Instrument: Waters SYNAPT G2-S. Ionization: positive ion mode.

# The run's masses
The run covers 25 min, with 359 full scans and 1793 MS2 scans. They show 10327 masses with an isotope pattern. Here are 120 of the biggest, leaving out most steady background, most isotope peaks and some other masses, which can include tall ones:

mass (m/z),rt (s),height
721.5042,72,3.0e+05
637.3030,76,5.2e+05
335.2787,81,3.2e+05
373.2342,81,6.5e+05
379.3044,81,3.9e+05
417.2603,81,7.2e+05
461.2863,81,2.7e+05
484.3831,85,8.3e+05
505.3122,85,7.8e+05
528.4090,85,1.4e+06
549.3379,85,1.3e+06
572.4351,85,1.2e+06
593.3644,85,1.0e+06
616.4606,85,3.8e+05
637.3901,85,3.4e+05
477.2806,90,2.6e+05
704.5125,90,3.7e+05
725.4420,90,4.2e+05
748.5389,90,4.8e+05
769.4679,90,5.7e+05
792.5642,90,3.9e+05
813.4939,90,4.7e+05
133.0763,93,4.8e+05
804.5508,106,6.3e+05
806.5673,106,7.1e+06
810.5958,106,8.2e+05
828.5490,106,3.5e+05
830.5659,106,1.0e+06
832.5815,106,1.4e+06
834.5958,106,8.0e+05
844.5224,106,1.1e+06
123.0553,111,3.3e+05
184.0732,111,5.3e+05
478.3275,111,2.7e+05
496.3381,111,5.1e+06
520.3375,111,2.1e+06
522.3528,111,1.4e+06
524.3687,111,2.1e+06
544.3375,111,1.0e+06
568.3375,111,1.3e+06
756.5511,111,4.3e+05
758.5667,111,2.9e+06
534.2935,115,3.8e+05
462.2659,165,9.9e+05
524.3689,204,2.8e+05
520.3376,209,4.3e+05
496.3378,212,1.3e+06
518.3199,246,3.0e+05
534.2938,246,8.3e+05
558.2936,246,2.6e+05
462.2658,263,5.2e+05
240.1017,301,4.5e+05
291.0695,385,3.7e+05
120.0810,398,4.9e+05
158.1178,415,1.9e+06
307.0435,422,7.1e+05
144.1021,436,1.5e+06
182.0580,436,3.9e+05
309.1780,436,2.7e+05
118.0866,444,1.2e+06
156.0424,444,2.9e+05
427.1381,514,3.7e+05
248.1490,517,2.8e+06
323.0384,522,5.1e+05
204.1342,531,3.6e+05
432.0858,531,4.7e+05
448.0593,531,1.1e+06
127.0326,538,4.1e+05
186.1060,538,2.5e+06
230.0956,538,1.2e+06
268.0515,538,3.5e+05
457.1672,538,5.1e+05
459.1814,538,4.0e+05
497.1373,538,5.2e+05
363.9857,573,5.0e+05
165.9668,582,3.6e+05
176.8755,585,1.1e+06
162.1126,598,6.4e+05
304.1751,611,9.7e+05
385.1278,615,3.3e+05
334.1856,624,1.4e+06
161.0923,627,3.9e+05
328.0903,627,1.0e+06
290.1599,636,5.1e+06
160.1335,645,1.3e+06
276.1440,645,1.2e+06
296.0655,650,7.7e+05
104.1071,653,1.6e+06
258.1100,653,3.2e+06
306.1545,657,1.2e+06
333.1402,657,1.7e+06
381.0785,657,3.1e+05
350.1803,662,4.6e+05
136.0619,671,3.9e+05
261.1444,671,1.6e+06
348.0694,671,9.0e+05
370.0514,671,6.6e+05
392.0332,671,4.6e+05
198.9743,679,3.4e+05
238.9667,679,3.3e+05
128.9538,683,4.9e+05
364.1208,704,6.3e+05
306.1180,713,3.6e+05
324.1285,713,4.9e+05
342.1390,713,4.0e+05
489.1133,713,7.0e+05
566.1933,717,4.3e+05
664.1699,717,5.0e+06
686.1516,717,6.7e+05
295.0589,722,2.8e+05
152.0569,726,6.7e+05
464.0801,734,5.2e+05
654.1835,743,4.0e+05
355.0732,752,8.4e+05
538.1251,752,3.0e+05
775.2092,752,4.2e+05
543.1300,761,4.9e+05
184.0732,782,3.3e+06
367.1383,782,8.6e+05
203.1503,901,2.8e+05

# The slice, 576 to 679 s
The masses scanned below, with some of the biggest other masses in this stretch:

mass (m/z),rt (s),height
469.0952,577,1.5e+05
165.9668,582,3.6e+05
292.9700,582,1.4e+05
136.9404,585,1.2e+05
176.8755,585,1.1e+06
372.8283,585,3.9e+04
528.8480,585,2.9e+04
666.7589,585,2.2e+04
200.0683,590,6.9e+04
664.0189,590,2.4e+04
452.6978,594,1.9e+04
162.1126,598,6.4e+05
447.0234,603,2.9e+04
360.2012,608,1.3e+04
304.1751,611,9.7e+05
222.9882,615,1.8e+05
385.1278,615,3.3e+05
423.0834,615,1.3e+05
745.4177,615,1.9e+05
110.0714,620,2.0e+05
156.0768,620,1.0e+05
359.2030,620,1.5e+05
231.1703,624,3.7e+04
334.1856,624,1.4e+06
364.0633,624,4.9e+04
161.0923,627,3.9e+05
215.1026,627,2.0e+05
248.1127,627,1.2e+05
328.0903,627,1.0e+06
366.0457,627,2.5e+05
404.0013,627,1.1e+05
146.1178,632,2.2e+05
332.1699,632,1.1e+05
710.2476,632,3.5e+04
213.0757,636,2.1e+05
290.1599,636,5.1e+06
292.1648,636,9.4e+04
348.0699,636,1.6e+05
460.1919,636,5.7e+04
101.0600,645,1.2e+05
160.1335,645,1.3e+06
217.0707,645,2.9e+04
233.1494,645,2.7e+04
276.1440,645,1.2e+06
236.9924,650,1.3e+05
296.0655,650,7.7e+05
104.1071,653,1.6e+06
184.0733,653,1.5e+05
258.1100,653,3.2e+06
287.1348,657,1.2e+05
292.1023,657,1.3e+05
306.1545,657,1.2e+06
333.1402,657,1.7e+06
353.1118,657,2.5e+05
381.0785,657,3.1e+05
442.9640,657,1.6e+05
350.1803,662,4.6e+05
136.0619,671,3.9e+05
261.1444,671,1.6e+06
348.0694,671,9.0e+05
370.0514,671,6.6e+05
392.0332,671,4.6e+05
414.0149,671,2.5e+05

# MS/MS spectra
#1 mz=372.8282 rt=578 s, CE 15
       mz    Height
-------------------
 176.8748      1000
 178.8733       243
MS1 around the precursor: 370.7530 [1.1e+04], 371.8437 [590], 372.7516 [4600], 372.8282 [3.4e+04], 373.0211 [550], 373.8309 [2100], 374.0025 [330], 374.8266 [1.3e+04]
Likely inorganic or metal-containing ion. (p = 0.80)

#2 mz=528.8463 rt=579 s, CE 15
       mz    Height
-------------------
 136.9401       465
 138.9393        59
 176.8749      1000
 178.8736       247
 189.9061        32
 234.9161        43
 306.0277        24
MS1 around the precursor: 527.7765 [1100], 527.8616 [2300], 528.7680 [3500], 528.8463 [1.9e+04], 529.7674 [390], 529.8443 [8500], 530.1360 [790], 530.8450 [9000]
Likely inorganic or metal-containing ion. (p = 0.80)

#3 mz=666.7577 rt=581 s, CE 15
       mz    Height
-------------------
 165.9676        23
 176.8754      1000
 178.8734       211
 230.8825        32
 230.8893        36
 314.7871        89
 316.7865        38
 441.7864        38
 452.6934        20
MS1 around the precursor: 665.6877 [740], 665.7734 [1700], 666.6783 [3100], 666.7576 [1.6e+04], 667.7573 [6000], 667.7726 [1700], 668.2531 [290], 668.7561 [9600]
Likely inorganic or metal-containing ion. (p = 0.80)

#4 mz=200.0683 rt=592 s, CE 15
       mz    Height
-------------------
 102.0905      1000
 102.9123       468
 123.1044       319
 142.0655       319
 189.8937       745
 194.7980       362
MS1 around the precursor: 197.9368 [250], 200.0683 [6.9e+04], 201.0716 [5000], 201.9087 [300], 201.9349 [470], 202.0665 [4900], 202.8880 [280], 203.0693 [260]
The ion is C7H15KNO3+. Another ion of the same compound would help confirm this. Some main peaks are unassigned, so the spectrum may be mixed.

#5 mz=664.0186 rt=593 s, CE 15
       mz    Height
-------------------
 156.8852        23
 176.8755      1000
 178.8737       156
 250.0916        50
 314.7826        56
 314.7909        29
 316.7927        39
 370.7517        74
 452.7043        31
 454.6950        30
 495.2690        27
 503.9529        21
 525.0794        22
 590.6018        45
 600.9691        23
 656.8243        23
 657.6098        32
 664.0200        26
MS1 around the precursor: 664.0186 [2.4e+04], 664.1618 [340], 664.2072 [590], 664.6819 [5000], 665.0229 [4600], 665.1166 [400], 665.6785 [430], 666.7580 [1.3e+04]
Likely inorganic or metal-containing ion. (p = 0.80)

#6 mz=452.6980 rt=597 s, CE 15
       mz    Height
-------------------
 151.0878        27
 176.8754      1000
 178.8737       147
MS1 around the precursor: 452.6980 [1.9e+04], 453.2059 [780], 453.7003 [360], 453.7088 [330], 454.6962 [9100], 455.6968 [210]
Likely inorganic or metal-containing ion. (p = 0.80)

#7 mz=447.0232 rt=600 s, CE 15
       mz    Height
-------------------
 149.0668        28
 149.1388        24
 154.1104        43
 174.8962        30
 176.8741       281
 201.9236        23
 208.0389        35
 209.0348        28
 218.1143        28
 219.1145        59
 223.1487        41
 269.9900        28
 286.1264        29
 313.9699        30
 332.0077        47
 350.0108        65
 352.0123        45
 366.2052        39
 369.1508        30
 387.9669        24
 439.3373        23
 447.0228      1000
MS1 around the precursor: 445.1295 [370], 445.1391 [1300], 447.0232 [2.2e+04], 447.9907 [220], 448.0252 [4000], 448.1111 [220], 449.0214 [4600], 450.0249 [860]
Fragments with one fitting formula: 149.1388 C5H17N4O+.

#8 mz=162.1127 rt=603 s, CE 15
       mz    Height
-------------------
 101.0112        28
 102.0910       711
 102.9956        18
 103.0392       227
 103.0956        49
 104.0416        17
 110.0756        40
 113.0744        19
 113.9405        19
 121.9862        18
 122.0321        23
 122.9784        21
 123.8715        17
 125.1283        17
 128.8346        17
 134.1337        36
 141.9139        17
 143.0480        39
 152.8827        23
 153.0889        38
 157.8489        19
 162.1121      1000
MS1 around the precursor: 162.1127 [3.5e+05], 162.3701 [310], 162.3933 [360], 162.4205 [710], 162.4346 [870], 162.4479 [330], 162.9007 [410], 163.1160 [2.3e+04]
The ion is C7H16NO3+. (p = 0.98). Class: Organonitrogen compounds. A better scan would help confirm this.
Fragment ions: 102.0910 C5H12NO+ loss of C2H4O2; 103.0392 C4H7O3+ loss of C3H9N; 162.1121 C7H16NO3+ precursor

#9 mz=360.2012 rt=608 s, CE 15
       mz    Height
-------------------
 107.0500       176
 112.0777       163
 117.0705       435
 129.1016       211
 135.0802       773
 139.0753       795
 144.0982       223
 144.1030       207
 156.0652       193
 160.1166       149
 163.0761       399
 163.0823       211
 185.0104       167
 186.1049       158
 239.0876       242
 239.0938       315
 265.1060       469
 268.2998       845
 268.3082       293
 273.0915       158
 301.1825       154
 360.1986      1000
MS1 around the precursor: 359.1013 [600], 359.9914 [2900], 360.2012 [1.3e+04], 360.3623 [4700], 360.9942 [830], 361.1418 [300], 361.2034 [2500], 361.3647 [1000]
Fragments with one fitting formula: 117.0705 C9H9+, 107.0500 C7H7O+.

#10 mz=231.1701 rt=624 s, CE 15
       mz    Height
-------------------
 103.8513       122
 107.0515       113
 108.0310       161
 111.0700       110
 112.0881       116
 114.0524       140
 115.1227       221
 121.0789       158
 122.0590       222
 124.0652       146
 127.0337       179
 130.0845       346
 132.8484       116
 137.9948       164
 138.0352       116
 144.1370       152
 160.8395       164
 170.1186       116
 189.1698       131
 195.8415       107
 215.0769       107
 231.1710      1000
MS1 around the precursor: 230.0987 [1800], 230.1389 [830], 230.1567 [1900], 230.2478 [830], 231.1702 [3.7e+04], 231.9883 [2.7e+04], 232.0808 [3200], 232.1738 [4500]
Fragments with one fitting formula: 115.1227 C6H15N2+.

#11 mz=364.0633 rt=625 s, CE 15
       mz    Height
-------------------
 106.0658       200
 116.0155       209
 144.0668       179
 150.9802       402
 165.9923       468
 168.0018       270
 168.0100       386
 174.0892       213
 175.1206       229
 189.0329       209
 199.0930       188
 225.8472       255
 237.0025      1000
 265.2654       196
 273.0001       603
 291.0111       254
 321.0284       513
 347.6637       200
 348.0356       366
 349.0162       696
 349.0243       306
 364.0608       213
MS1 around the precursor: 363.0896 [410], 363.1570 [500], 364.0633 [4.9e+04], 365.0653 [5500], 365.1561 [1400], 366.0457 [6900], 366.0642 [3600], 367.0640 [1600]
Losses from the precursor: C3H9NO2 to 273.0001. Fragments with one fitting formula: 106.0658 C7H8N+.

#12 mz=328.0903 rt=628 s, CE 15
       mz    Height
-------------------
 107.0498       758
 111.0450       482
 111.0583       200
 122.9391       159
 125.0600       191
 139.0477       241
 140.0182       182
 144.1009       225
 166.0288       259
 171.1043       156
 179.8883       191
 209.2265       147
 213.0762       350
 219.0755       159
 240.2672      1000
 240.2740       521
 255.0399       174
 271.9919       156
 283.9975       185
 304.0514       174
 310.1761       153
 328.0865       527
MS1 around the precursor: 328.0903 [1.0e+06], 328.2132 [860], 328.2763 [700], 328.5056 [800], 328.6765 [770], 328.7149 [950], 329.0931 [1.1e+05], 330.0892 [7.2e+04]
Fragments with one fitting formula: 125.0600 C7H9O2+, 107.0498 C7H7O+.

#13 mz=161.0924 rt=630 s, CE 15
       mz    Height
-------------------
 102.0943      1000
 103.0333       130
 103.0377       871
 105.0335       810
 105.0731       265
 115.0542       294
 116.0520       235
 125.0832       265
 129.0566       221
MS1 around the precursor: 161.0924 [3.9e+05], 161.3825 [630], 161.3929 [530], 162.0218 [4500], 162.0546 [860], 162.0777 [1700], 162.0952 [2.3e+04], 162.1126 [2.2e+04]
Best ion formula, uncertain: C6H13N2O3+. A better scan would help confirm this. Some main peaks are unassigned, so the spectrum may be mixed.

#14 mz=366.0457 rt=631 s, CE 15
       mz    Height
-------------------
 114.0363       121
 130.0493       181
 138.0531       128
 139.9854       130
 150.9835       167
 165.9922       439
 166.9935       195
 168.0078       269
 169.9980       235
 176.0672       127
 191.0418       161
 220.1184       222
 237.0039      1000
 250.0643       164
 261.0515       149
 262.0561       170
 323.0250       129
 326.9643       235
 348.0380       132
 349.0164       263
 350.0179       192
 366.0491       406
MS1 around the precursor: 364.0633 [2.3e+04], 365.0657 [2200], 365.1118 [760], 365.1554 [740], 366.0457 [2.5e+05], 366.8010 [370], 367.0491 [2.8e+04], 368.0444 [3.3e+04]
Losses from the precursor: C5H7NO3 to 237.0039. Fragments with one fitting formula: 130.0493 C5H8NO3+.

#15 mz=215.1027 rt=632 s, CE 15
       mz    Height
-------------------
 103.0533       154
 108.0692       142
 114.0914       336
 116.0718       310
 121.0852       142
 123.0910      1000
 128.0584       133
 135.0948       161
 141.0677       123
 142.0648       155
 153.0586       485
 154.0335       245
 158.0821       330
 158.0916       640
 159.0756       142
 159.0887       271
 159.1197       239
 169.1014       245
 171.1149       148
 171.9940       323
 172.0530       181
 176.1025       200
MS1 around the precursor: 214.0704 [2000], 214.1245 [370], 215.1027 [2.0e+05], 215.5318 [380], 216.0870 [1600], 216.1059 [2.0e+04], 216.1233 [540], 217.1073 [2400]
Best ion formula, uncertain: C9H15N2O4+. A better scan would help confirm this. Some main peaks are unassigned, so the spectrum may be mixed.

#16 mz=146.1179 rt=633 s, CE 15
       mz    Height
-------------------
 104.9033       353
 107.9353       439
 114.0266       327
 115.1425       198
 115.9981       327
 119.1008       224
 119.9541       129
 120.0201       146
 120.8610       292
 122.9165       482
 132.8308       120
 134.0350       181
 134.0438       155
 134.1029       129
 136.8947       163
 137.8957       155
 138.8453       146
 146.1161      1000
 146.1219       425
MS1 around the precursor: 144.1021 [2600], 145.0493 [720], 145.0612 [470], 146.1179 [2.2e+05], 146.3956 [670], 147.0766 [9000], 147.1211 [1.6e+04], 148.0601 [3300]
Best ion formula, uncertain: C7H16NO2+. A better scan would help confirm this. Some main peaks are unassigned, so the spectrum may be mixed.

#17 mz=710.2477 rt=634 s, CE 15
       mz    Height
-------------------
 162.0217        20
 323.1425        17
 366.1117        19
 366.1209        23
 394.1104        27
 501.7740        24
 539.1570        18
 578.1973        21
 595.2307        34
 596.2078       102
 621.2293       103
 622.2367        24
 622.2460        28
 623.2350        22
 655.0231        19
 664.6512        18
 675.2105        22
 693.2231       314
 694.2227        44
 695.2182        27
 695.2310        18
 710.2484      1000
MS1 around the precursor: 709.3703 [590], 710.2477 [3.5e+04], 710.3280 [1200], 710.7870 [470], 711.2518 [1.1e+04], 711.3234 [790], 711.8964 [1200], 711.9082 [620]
Ranked ion formulas (unconfirmed): C37H41N3NaO8S+ 0.18. Losses from the precursor: NH3 to 693.2231.

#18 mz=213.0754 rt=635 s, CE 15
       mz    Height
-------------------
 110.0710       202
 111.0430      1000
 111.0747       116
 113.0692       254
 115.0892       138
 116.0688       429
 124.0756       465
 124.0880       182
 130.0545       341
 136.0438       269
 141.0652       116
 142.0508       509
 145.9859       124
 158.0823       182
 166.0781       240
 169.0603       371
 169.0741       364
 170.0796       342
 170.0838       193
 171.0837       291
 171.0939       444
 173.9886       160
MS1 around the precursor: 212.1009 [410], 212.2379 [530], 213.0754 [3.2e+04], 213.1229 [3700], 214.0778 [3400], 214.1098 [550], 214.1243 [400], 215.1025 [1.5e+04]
Fragments with one fitting formula: 169.0603 C7H9N2O3+, 141.0652 C6H9N2O2+, 110.0710 C5H8N3+.

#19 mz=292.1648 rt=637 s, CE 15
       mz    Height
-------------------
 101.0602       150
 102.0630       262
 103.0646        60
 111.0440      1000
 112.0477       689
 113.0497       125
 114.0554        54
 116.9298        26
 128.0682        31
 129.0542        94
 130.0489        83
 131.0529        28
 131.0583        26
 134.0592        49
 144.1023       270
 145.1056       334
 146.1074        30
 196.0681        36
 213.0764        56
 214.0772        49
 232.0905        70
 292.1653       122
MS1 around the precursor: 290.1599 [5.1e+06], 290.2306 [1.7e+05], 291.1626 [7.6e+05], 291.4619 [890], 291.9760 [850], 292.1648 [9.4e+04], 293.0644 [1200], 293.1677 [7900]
Best ion formula, uncertain: C15H22N3O3+. (p = 0.51).
Fragment ions: 101.0602 C5H9O2+ loss of C10H13N3O; 111.0440 C6H7O2+ loss of C9H15N3O; 129.0542 C6H9O3+ loss of C9H13N3; 130.0489 C5H8NO3+ loss of C10H14N2; 134.0592 C8H8NO+ loss of C7H14N2O2; 144.1023 C7H14NO2+ loss of C8H8N2O; 292.1653 C15H22N3O3+ precursor

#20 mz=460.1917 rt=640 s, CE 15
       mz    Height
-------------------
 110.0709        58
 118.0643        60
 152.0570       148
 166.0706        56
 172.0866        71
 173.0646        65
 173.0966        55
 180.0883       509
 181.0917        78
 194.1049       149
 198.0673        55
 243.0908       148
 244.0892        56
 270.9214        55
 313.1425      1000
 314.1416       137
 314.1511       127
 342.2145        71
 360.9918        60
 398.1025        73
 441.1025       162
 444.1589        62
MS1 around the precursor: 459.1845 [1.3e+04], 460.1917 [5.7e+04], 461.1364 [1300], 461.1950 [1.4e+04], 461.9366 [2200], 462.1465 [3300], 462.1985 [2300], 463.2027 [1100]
Tentatively 5-methyltetrahydrofolic acid, CN1c2c(nc(N)[nH]c2=O)NCC1CNc1ccc(C(=O)NC(CCC(=O)O)C(=O)O)cc1 (C20H25N7O6, [M+H]+). (p = 0.58).
Possible structures for C20H25N7O6 [M+H]+ (probability): 5-methyltetrahydrofolic acid, CN1c2c(nc(N)[nH]c2=O)NCC1CNc1ccc(C(=O)NC(CCC(=O)O)C(=O)O)cc1: 58%; Nc1nc2c(c(=O)[nH]1)NC(CCNc1ccc(C(=O)NC(CCC(=O)O)C(=O)O)cc1)CN2: 11%; none of these: 31%
Fragment ions: 110.0709 C5H8N3+; 118.0643 C8H8N+; 152.0570 C5H6N5O+; 166.0706 C5H12NO5+; 172.0866 C10H10N3+; 173.0966 C12H13O+; 180.0883 C7H10N5O+; 194.1049 C10H14N2O2+•; 243.0908 C17H11N2+; 314.1416 C19H16N5+; 314.1511 C17H20N3O3+ loss of C3H6N4O3

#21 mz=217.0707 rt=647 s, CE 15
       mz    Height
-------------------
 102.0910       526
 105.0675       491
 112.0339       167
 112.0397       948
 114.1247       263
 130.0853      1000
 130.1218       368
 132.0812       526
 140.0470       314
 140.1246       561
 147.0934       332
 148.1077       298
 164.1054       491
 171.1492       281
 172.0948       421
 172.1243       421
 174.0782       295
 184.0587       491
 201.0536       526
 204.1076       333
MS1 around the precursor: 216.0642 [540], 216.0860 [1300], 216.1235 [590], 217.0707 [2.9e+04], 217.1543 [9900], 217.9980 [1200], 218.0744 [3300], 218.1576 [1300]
Fragments with one fitting formula: 112.0397 C5H6NO2+.

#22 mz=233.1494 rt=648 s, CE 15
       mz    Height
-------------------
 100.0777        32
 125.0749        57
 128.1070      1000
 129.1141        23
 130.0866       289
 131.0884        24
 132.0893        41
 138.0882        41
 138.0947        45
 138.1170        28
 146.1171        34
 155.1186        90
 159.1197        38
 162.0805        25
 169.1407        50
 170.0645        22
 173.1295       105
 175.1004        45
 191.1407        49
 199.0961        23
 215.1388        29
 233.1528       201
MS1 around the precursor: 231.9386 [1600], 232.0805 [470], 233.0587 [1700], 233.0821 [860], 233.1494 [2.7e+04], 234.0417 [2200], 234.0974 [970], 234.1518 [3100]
Likely formula C10H20N2O4 ([M+H]+, ion C10H21N2O4+). (p = 0.73). Class: Carboxylic acids and derivatives.
Fragment ions: 128.1070 C7H14NO+ loss of C3H7NO3; 130.0866 C6H12NO2+ loss of C4H9NO2; 155.1186 C8H15N2O+ loss of C2H6O3

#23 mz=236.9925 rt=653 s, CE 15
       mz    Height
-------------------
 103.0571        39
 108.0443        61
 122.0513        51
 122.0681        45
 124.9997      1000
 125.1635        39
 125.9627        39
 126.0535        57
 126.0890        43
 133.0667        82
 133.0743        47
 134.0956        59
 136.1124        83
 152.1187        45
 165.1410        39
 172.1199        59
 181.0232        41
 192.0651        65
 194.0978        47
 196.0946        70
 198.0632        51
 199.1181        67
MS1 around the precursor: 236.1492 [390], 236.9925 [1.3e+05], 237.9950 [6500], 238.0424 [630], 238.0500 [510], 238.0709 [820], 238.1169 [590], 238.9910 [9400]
Unassigned.

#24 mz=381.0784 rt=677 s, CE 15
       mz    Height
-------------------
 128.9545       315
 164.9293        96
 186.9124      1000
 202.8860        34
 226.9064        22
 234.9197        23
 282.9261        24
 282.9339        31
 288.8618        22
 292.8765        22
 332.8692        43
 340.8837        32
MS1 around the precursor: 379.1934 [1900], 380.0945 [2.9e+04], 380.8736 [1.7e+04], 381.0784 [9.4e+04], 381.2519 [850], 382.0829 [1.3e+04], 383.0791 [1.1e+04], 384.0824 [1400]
Likely inorganic or metal-containing ion. (p = 0.80)

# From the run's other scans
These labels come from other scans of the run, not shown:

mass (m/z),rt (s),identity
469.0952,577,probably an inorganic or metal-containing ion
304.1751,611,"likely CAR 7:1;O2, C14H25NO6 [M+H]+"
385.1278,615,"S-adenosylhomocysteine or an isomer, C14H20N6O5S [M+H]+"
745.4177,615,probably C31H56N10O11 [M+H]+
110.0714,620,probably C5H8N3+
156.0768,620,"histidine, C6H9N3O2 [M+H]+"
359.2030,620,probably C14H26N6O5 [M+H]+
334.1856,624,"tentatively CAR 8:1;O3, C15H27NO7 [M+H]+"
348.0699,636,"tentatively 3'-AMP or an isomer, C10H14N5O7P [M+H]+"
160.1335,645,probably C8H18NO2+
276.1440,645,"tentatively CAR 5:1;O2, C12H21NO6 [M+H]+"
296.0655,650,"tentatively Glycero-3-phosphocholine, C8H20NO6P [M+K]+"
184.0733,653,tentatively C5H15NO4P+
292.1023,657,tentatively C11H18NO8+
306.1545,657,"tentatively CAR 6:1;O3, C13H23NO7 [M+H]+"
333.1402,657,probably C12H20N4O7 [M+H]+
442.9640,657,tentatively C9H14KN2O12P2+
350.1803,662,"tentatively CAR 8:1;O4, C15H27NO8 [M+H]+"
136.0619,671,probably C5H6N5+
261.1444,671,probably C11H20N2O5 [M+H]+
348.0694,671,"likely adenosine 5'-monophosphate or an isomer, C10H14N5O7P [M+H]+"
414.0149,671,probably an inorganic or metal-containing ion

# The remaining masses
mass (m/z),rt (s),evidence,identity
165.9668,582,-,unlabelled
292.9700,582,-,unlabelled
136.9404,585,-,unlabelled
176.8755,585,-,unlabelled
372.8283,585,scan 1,probably an inorganic or metal-containing ion
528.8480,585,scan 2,probably an inorganic or metal-containing ion
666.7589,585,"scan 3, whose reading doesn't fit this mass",unlabelled
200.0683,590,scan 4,probably C7H15KNO3+ (the spectrum may be mixed)
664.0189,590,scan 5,probably an inorganic or metal-containing ion
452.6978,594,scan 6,probably an inorganic or metal-containing ion
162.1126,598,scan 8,probably C7H16NO3+
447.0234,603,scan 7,unlabelled
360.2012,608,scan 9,unlabelled
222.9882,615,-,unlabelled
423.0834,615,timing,probably [M+K]+ of the molecule that gives 385.1278 (S-adenosylhomocysteine or an isomer)
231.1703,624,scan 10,unlabelled
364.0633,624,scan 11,unlabelled
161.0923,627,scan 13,tentatively C6H13N2O3+ (the spectrum may be mixed)
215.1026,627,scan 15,tentatively C9H15N2O4+ (the spectrum may be mixed)
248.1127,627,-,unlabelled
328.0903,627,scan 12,unlabelled
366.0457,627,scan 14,unlabelled
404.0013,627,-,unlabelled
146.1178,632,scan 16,tentatively C7H16NO2+ (the spectrum may be mixed)
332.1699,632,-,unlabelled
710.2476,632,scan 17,unlabelled
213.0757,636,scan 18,unlabelled
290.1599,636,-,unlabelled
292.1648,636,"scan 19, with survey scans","probably an isotope peak of 290.1599, and not the ion that its scan alone suggests"
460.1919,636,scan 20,"tentatively 5-methyltetrahydrofolic acid, C20H25N7O6 [M+H]+"
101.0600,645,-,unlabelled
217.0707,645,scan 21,unlabelled
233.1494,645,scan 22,probably C10H20N2O4 [M+H]+
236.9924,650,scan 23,unlabelled
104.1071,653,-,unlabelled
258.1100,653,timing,probably [M+H]+ of the molecule that gives 296.0655 (tentatively Glycero-3-phosphocholine)
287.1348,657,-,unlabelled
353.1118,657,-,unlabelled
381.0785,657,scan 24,probably an inorganic or metal-containing ion
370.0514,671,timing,probably [M+Na]+ of the molecule that gives 348.0694 (likely adenosine 5'-monophosphate or an isomer)
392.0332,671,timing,probably [M+2Na-H]+ of the molecule that gives 348.0694 (likely adenosine 5'-monophosphate or an isomer)

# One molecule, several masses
- At 615 s, 2 masses probably come from one molecule, S-adenosylhomocysteine or an isomer (C14H20N6O5S): 385.1278 [M+H]+ and 423.0834 [M+K]+.
- At 650 s, 2 masses probably come from one molecule, tentatively Glycero-3-phosphocholine (C8H20NO6P): 296.0655 [M+K]+ and 258.1100 [M+H]+.
- At 671 s, 3 masses probably come from one molecule, likely adenosine 5'-monophosphate or an isomer (C10H14N5O7P): 348.0694 [M+H]+, 370.0514 [M+Na]+ and 392.0332 [M+2Na-H]+.